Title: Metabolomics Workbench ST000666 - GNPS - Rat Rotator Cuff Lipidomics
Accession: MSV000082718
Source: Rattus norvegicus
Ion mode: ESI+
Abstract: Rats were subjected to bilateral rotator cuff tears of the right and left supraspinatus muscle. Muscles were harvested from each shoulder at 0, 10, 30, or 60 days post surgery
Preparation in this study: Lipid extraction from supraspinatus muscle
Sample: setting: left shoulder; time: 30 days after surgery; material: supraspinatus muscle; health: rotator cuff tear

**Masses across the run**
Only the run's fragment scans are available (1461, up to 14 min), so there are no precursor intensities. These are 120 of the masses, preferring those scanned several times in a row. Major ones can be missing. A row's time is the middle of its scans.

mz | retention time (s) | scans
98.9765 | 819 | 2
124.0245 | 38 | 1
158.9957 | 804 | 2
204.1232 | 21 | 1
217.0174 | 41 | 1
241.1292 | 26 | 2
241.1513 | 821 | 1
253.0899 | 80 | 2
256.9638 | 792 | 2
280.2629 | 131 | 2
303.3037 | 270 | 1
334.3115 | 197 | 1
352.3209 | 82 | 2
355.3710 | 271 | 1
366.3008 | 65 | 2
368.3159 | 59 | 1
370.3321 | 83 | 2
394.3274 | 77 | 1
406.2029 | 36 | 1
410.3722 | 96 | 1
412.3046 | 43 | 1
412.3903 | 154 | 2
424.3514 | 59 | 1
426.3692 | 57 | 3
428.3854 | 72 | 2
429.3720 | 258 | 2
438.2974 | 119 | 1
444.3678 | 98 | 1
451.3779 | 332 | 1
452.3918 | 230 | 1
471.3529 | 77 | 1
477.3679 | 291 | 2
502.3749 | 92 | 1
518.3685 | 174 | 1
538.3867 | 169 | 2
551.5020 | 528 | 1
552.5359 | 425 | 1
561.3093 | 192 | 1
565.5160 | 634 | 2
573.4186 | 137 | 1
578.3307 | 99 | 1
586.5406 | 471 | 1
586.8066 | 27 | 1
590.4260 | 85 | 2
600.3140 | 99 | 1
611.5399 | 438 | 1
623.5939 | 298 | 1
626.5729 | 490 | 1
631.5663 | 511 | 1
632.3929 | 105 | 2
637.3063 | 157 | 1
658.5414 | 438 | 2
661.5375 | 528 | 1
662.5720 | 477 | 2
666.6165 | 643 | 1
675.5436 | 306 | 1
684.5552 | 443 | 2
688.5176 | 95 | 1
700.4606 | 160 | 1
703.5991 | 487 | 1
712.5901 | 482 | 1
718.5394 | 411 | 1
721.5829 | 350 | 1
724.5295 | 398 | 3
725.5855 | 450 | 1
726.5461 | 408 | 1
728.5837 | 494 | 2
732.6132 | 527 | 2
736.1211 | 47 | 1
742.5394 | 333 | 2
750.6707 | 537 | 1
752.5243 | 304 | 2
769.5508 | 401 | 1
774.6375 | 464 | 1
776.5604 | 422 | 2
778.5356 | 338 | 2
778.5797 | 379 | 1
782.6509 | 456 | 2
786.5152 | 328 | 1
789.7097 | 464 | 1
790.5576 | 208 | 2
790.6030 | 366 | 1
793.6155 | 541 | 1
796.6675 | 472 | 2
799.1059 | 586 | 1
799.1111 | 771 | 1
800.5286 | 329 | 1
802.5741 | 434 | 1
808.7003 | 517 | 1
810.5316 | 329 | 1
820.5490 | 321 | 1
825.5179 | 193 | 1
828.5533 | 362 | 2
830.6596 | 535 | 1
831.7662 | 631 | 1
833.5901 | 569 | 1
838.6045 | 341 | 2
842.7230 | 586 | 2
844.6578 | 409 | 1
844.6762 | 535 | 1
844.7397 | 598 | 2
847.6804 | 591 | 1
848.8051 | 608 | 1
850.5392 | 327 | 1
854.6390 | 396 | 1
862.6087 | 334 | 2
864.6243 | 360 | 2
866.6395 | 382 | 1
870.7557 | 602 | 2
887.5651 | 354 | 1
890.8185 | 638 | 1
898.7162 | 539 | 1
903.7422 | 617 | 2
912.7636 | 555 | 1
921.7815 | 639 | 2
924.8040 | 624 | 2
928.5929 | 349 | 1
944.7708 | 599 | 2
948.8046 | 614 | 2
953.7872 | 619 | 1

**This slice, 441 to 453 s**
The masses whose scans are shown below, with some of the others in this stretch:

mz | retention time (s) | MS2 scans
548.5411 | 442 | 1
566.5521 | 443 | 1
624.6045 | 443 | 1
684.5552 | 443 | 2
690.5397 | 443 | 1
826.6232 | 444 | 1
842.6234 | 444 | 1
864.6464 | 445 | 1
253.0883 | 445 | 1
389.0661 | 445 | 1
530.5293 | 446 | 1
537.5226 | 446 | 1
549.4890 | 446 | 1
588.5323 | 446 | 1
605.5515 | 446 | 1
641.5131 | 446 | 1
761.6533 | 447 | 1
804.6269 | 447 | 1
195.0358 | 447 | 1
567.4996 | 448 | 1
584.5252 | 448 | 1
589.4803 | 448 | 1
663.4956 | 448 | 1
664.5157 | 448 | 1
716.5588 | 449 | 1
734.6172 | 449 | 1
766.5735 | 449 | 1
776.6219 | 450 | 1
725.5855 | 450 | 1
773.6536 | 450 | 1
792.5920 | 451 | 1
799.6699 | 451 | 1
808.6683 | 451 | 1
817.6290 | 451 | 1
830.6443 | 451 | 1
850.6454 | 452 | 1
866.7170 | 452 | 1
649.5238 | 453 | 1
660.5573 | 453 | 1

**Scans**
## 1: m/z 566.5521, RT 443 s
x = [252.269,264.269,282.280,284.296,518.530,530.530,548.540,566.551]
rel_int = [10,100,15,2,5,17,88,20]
Cer 18:1;O2/18:0, C36H71NO3, [M+H]+; ceramide by its class-specific fragments. Double-bond positions are not determined.
Assigned peaks:
m/z 566.551 C36H72NO3+ precursor
m/z 548.540 C36H70NO2+ loss of H2O
m/z 530.530 C36H68NO+ loss of 2 H2O
m/z 518.530 C35H68NO+ loss of CH4O2
m/z 282.280 C18H36NO+
m/z 264.269 C18H34N+
m/z 252.269 C17H34N+

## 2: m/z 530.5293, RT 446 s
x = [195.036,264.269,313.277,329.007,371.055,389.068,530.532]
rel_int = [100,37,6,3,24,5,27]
Ion formula probably C36H68NO+. A better scan would help confirm this. Much of the strong signal is not assigned to this ion.

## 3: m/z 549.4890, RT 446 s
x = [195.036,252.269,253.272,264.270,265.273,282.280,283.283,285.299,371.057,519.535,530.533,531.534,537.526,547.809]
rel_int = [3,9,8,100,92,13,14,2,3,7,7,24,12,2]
Ion formula probably C35H65O4+. Another ion of the same compound would help confirm this.

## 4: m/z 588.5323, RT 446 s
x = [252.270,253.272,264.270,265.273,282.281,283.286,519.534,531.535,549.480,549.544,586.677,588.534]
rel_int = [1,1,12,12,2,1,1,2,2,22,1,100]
Elutes with scan 1, and the two masses fit one molecule, C36H71NO3, as [M+H]+ there and [M+Na]+ here. The ion is then C36H71NNaO3+.

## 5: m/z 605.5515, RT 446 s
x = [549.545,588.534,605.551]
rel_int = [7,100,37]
Likely inorganic or metal-containing ion. Estimated probability 0.65.

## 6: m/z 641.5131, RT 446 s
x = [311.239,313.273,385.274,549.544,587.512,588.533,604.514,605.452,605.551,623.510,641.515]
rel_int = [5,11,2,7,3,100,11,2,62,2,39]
Ion formula probably C41H69O5+. Much of the strong signal is not assigned to this ion.

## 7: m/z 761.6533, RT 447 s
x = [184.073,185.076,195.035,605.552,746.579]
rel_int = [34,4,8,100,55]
C43H90N2O6P+; most likely C43H89N2O6P as [M+H]+. No structure assigned. Estimated probability 0.86.
Assigned peaks:
m/z 184.073 C5H15NO4P+

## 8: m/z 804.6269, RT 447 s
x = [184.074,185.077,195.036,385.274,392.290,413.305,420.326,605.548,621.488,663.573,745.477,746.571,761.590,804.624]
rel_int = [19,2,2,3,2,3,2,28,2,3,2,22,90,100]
Ion formula C46H88NNaO6P+; adduct and structure open. Another ion of the same compound would help confirm this.

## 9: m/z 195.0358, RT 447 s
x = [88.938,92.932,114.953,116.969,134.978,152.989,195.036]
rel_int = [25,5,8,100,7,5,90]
Likely inorganic or metal-containing ion. Estimated probability 0.80.

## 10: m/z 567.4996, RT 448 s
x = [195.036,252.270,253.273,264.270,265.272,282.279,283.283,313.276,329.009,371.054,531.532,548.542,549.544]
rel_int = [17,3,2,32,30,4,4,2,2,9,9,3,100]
Ion formula C35H67O5+; adduct and structure open. Much of the strong signal is not assigned to this ion.

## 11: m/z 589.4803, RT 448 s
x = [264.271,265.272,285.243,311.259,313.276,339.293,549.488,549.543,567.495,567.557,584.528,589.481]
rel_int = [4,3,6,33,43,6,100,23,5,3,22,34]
Ion formula probably C35H66NaO5+.
Assigned peaks:
m/z 589.481 C35H66NaO5+ precursor
m/z 311.259 C19H35O3+
m/z 285.243 C17H33O3+

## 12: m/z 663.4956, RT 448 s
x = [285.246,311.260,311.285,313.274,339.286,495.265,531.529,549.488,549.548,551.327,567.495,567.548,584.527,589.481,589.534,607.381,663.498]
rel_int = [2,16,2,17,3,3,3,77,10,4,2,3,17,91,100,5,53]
Ion formula probably C41H68NaO5+. Another ion of the same compound would help confirm this.

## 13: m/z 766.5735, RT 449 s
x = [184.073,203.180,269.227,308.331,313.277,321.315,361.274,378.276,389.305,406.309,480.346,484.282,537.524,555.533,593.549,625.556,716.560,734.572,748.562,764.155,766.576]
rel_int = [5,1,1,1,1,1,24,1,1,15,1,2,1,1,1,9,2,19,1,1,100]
Ion formula C44H81NO7P+; adduct and structure open. Estimated probability 0.98.
Assigned peaks:
m/z 766.576 C44H81NO7P+ precursor
m/z 748.562 C44H79NO6P+ loss of H2O
m/z 716.560 C40H79NO7P+ loss of C4H2
m/z 625.556 C42H73O3+
m/z 593.549 C38H73O4+
m/z 537.524 C35H69O3+
m/z 484.282 C25H43NO6P+
m/z 406.309 C21H45NO4P+
m/z 389.305 C25H41O3+
m/z 361.274 C23H37O3+
m/z 308.331 C21H42N+
m/z 184.073 C5H15NO4P+

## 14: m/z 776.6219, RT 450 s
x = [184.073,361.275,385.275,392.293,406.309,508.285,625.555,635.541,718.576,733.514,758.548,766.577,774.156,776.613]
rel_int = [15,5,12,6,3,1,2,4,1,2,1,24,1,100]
Ion formula probably C43H87NO8P+. A better scan would help confirm this. Estimated probability 0.61.
Assigned peaks:
m/z 776.613 C43H87NO8P+ precursor
m/z 635.541 C36H76O6P+
m/z 625.555 C42H73O3+
m/z 385.275 C25H37O3+
m/z 361.275 C23H37O3+
m/z 184.073 C5H15NO4P+

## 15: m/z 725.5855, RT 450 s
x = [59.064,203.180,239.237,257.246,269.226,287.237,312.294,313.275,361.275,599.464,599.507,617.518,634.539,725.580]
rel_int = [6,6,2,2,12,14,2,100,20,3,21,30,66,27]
Ion formula probably C45H77N2O5+. Another ion of the same compound would help confirm this. Estimated probability 0.72.
Assigned peaks:
m/z 725.580 C45H77N2O5+ precursor
m/z 634.539 C39H72NO5+ loss of C6H5N
m/z 617.518 C42H67NO2+•
m/z 361.275 C23H37O3+
m/z 313.275 C19H37O3+
m/z 287.237 C20H31O+
m/z 269.226 C20H29+
m/z 203.180 C15H23+

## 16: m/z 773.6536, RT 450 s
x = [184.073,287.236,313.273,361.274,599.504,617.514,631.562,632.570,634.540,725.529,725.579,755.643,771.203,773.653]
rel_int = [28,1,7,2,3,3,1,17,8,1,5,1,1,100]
Level 3: SM 39:1;O2 | C44H89N2O6P | [M+H]+. Sum composition; the individual chains are not resolved.
Assigned peaks:
m/z 773.653 C44H90N2O6P+ precursor
m/z 361.274 C23H37O3+
m/z 313.273 C19H37O3+
m/z 184.073 C5H15NO4P+

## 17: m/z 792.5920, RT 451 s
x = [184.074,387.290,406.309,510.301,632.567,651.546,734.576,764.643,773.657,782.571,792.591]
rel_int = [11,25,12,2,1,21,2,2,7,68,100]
Ion formula probably C46H83NO7P+.

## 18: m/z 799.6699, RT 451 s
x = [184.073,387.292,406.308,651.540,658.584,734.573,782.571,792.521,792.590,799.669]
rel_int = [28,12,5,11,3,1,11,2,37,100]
sphingomyelin; SM 41:2;O2; C46H91N2O6P; [M+H]+.
Assigned peaks:
m/z 799.669 C46H92N2O6P+ precursor
m/z 406.308 C21H45NO4P+
m/z 184.073 C5H15NO4P+

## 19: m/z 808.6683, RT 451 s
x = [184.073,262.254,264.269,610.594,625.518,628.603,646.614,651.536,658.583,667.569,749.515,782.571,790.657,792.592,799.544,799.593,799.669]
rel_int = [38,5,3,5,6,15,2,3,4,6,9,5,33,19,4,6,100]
Precursor loses H2O to 790.657, C6H12O6 to 628.603. No confident formula. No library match.

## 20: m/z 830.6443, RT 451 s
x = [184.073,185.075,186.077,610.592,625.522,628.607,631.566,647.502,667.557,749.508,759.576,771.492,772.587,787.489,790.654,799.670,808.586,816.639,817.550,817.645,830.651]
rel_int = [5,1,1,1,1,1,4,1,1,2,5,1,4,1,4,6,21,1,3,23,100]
Likely the lipid HexCer 42:3;O2 (C48H89NO8, [M+Na]+). Another ion of the same compound would help confirm this. Estimated probability 0.75.
Assigned peaks:
m/z 830.651 C48H89NNaO8+ precursor
m/z 817.645 C47H88NNaO8+•
m/z 772.587 C45H81NaO8+•
m/z 759.576 C44H80NaO8+ loss of C4H9N
m/z 628.607 C42H78NO2+

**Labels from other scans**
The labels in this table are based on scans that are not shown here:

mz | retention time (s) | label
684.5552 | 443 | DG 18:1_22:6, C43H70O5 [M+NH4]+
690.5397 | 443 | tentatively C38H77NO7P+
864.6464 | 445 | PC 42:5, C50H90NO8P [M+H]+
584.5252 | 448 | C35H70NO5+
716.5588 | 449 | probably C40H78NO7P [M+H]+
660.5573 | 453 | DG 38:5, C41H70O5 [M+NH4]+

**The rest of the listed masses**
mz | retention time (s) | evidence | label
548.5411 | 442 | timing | probably [M+H-H2O]+ of the molecule that gives 566.5521 (Cer 18:1;O2/18:0)
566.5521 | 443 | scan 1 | Cer 18:1;O2/18:0, C36H71NO3 [M+H]+
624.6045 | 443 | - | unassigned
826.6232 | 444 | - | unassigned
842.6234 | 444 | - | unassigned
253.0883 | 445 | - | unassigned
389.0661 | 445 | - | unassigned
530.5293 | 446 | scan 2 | tentatively C36H68NO+ (the spectrum may be mixed)
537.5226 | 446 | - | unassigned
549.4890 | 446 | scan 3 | tentatively C35H65O4+
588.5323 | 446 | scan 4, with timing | probably [M+Na]+ of the molecule that gives 566.5521 (Cer 18:1;O2/18:0)
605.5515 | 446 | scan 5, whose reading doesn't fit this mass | unassigned
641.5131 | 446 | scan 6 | tentatively C41H69O5+ (the spectrum may be mixed)
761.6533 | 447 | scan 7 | probably C43H89N2O6P [M+H]+
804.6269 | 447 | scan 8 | probably C46H88NNaO6P+
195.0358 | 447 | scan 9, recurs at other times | probably an inorganic or metal-containing ion (perhaps background, or a peak's tail)
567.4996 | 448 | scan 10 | probably C35H67O5+ (the spectrum may be mixed)
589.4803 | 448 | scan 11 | tentatively C35H66NaO5+
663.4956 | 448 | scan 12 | tentatively C41H68NaO5+
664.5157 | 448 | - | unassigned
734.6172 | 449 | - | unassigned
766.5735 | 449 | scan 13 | C44H81NO7P+
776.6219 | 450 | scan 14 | tentatively C43H87NO8P+
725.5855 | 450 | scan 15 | tentatively C45H77N2O5+
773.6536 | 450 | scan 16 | SM 39:1;O2, C44H89N2O6P [M+H]+
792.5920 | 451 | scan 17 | tentatively C46H83NO7P+
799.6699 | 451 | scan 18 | SM 41:2;O2, C46H91N2O6P [M+H]+
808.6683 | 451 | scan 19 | unassigned
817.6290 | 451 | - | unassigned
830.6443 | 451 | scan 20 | likely HexCer 42:3;O2, C48H89NO8 [M+Na]+
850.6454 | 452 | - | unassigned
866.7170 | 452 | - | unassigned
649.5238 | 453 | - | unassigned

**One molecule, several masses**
- At 443 s, 3 masses probably come from one molecule, Cer 18:1;O2/18:0 (C36H71NO3): 566.5521 [M+H]+, 588.5323 [M+Na]+ and 548.5411 [M+H-H2O]+.